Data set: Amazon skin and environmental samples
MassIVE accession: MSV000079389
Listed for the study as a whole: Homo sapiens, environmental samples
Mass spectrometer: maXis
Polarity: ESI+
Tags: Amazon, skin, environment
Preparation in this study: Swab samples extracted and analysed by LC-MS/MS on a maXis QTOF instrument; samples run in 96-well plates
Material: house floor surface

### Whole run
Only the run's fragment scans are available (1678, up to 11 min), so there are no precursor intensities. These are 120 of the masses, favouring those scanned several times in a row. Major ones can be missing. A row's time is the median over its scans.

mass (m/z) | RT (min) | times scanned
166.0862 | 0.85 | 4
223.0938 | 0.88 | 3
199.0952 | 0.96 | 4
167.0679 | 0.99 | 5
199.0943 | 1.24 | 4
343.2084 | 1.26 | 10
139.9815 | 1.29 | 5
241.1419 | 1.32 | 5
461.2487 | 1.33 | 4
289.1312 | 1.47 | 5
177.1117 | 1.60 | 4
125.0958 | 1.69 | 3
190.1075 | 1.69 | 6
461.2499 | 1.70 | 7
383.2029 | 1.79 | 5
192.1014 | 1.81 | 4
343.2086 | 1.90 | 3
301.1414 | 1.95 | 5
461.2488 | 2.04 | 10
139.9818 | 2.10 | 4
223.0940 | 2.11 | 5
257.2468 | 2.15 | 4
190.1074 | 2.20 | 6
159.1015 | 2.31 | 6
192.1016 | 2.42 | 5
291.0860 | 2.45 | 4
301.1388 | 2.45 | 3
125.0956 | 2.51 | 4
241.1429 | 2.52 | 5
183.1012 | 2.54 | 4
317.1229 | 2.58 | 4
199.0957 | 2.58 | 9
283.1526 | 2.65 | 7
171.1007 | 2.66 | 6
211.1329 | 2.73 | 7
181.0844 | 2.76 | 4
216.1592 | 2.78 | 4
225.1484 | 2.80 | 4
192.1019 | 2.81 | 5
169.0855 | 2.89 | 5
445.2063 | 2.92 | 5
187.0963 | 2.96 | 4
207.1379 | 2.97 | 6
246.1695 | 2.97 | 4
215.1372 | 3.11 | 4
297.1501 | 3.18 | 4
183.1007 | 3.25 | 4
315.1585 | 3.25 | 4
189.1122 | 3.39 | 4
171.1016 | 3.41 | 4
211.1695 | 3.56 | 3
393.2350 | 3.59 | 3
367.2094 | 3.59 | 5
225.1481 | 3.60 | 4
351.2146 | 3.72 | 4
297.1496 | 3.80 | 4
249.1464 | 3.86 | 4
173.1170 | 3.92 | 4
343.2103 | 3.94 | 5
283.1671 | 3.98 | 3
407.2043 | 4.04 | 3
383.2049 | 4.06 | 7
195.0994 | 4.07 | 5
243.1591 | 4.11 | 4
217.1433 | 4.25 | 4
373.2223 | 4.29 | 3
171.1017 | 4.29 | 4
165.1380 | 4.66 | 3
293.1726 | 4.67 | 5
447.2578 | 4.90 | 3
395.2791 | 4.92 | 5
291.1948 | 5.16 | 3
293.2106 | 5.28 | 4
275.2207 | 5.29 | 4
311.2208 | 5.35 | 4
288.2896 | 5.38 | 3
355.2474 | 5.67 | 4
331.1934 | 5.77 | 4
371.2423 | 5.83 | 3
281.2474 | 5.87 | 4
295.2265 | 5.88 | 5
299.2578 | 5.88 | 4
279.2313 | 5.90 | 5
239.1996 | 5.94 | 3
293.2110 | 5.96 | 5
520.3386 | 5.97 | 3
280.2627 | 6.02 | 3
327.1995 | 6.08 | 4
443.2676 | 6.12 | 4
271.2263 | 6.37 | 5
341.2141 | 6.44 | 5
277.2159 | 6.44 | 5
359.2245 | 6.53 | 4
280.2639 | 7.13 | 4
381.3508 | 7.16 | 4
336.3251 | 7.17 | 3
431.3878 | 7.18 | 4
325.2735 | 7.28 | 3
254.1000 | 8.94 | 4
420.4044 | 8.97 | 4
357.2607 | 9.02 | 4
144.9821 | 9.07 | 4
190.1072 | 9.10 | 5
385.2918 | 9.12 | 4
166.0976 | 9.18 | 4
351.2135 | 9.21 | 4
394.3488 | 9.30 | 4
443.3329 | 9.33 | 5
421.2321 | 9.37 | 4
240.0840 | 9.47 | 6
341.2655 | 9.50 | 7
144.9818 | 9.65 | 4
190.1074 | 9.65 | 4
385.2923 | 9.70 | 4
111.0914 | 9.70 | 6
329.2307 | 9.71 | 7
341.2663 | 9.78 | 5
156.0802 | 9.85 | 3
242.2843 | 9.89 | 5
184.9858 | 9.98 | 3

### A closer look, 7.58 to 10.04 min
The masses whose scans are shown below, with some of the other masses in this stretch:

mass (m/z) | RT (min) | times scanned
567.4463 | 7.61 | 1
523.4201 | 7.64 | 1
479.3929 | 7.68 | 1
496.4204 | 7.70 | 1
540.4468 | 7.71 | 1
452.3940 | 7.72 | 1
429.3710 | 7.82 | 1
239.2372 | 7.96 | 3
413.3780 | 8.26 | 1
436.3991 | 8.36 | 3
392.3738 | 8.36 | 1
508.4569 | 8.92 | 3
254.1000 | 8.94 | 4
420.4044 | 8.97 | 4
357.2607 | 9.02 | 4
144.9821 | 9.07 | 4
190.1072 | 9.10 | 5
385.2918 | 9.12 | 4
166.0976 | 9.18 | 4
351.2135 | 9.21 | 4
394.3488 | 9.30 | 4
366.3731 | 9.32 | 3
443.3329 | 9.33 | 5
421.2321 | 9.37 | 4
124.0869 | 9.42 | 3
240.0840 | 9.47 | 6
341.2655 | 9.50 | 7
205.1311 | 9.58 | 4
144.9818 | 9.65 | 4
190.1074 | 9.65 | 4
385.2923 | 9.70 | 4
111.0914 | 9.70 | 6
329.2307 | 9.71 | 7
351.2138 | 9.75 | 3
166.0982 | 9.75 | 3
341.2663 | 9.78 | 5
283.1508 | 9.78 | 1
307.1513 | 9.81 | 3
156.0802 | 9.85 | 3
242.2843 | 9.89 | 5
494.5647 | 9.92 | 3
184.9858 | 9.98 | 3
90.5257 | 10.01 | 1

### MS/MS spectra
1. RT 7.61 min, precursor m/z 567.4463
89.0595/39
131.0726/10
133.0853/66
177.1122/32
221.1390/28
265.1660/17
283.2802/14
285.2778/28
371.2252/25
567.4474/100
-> [M+H]+ of C30H62O9; a weak lead is CCCCCCCCCCCCCCOCCOCCOCCOCCOCCOCCOCCOCCO or something close to it. Confidence 0.51. Likely class: Organooxygen compounds.
Peaks: 89.0595 C4H9O2+ | 133.0853 C6H13O3+ | 177.1122 C8H17O4+ | 221.1390 C10H21O5+ | 265.1660 C12H25O6+ | 285.2778 C18H37O2+ | 371.2252 C16H35O9+ | 567.4474 precursor
Ranked candidates for C30H62O9 [M+H]+: CCCCCCCCCCCCCCOCCOCCOCCOCCOCCOCCOCCOCCO: 0.29 | something else: 0.71

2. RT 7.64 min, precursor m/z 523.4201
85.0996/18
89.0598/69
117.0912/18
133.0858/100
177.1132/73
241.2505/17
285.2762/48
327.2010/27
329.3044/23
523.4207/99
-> [M+H]+ of C28H58O8; a weak lead is CCCCCCCCCCCCCCOCCOCCOCCOCCOCCOCCOCCO or something close to it. Confidence 0.51. Likely class: Organooxygen compounds.
Peaks: 117.0912 C6H13O2+ | 327.2010 C14H31O8+ | 329.3044 C20H41O3+ | 523.4207 precursor
Ranked candidates for C28H58O8 [M+H]+: CCCCCCCCCCCCCCOCCOCCOCCOCCOCCOCCOCCO: 0.42 | something else: 0.58

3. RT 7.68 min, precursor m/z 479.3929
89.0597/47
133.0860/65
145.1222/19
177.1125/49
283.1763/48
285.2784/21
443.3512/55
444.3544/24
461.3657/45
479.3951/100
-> Ion formula probably C26H55O7+.

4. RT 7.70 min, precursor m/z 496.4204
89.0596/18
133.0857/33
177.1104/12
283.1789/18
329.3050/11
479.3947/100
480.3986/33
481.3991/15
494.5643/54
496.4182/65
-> Likely formula C26H54O7 ([M+NH4]+, ion C26H58NO7+).

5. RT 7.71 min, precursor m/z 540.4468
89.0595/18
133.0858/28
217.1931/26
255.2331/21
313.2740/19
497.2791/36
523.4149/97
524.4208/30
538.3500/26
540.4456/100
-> Comes out with scan 2, and the two masses fit one molecule, C28H58O8, as [M+H]+ there and [M+NH4]+ here. The ion is then C28H62NO8+.

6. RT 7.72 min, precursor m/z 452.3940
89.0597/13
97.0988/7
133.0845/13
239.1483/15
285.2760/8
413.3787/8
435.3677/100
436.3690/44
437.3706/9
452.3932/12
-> Likely formula C24H50O6 ([M+NH4]+, ion C24H54NO6+). A better scan would help confirm this. Confidence 0.85.
Peaks: 239.1483 C10H23O6+ | 435.3677 C24H51O6+ (loss of NH3) | 452.3932 precursor
Ranked candidates for C24H50O6 [M+NH4]+: CCCCCCCCCCCCCCOCCOCCOCCOCCOCCO: 0.42 | something else: 0.58

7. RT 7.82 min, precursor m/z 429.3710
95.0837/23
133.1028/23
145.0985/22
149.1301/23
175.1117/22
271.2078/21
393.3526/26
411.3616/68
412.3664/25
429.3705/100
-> Ion formula probably C29H49O2+.

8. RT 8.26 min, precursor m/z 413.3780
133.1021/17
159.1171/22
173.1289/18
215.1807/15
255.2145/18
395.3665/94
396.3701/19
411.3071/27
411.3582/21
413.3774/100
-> Composition C29H49O+; not identified further.

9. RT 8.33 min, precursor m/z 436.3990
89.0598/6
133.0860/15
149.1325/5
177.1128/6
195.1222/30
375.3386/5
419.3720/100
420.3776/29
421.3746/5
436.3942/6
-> Likely formula C24H50O5 ([M+NH4]+, ion C24H54NO5+). Confidence 0.95. Likely class: Organooxygen compounds.
Peaks: 149.1325 C11H17+ | 195.1222 C8H19O5+ | 419.3720 C24H51O5+ (loss of NH3)
Ranked candidates for C24H50O5 [M+NH4]+: 2-[2-[2-(2-hexadecoxyethoxy)ethoxy]ethoxy]ethanol, CCCCCCCCCCCCCCCCOCCOCCOCCOCCO: 0.50 | something else: 0.50

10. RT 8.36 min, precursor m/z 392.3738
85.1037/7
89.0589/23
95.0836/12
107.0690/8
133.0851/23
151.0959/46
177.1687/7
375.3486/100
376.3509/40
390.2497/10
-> Ion formula probably C22H50NO4+. Confidence 0.70.
Peaks: 151.0959 C6H15O4+ | 375.3486 C22H47O4+ (loss of NH3)
Ranked candidates for C22H46O4 [M+NH4]+: 2-[2-(2-hexadecoxyethoxy)ethoxy]ethanol, CCCCCCCCCCCCCCCCOCCOCCOCCO: 0.38 | something else: 0.62

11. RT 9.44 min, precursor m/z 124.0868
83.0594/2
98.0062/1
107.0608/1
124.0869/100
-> Composition C6H10N3+; not identified further. Confidence 1.00.
Peaks: 83.0594 C4H7N2+ (loss of C2H3N) | 107.0608 C6H7N2+ (loss of NH3) | 124.0869 precursor

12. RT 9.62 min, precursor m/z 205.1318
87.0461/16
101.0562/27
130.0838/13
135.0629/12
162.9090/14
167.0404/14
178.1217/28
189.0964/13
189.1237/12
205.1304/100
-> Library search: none. Formula: undetermined. Losses from the precursor: HCN to 178.1217.

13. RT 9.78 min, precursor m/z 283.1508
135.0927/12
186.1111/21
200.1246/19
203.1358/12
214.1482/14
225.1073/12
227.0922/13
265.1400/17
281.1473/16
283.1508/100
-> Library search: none. Formula: undetermined. Losses from the precursor: H2O to 265.1400.

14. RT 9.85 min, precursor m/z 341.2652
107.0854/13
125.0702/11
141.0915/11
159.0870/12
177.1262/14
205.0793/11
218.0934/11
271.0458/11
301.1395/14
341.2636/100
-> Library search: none. Formula: undetermined. By mass alone: 141.0915 C8H13O2+, 107.0854 C8H11+.

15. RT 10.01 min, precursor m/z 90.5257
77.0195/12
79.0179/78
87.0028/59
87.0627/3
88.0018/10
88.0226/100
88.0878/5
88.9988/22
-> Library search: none. Formula: undetermined.

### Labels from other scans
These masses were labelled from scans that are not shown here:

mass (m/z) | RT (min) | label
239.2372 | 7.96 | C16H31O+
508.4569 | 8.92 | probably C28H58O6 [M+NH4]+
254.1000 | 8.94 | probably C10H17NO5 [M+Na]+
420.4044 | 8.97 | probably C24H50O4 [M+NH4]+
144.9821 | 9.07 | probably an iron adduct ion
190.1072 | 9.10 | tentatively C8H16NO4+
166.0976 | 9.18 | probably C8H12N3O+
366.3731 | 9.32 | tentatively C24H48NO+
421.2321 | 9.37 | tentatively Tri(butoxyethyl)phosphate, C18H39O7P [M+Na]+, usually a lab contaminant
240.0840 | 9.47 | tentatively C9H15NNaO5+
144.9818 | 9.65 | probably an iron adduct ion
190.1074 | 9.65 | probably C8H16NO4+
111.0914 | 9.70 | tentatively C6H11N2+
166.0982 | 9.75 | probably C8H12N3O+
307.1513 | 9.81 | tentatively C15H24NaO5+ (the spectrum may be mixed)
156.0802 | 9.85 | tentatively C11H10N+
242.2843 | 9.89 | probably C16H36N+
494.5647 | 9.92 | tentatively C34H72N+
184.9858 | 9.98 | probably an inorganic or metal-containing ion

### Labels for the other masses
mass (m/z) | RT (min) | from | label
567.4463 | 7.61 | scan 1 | tentatively CCCCCCCCCCCCCCOCCOCCOCCOCCOCCOCCOCCOCCO or an isomer, C30H62O9 [M+H]+, usually a lab contaminant
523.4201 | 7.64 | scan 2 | tentatively CCCCCCCCCCCCCCOCCOCCOCCOCCOCCOCCOCCO or an isomer, C28H58O8 [M+H]+, usually a lab contaminant
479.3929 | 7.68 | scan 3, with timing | probably [M+H]+ of the molecule that gives 496.4204 (C26H54O7), in a PEG-type series, so probably a contaminant
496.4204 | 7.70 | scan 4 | probably C26H54O7 [M+NH4]+, in a PEG-type series, so probably a contaminant
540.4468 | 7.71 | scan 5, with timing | probably [M+NH4]+ of the molecule that gives 523.4201 (tentatively CCCCCCCCCCCCCCOCCOCCOCCOCCOCCOCCOCCO or an isomer), usually a lab contaminant
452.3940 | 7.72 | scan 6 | probably C24H50O6 [M+NH4]+, in a PEG-type series, so probably a contaminant
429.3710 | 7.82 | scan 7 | tentatively C29H49O2+
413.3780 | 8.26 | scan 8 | probably C29H49O+
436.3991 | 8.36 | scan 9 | probably C24H50O5 [M+NH4]+
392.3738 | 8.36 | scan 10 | tentatively C22H50NO4+
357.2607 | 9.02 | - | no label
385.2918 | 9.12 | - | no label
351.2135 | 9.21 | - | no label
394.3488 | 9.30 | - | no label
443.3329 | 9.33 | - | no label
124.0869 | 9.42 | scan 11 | C6H10N3+
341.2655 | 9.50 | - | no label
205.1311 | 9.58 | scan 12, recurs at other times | no label (perhaps background, or a peak's tail)
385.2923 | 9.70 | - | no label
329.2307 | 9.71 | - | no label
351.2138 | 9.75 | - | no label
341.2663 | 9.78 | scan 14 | no label
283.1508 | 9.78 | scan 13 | no label
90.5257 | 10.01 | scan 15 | no label

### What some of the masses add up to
- At 7.64 min, 2 masses probably come from one molecule, tentatively CCCCCCCCCCCCCCOCCOCCOCCOCCOCCOCCOCCO or an isomer (C28H58O8), usually a lab contaminant: 523.4201 [M+H]+ and 540.4468 [M+NH4]+.
- At 7.70 min, 2 masses probably come from one molecule, C26H54O7, in a PEG-type series, so probably a contaminant: 496.4204 [M+NH4]+ and 479.3929 [M+H]+.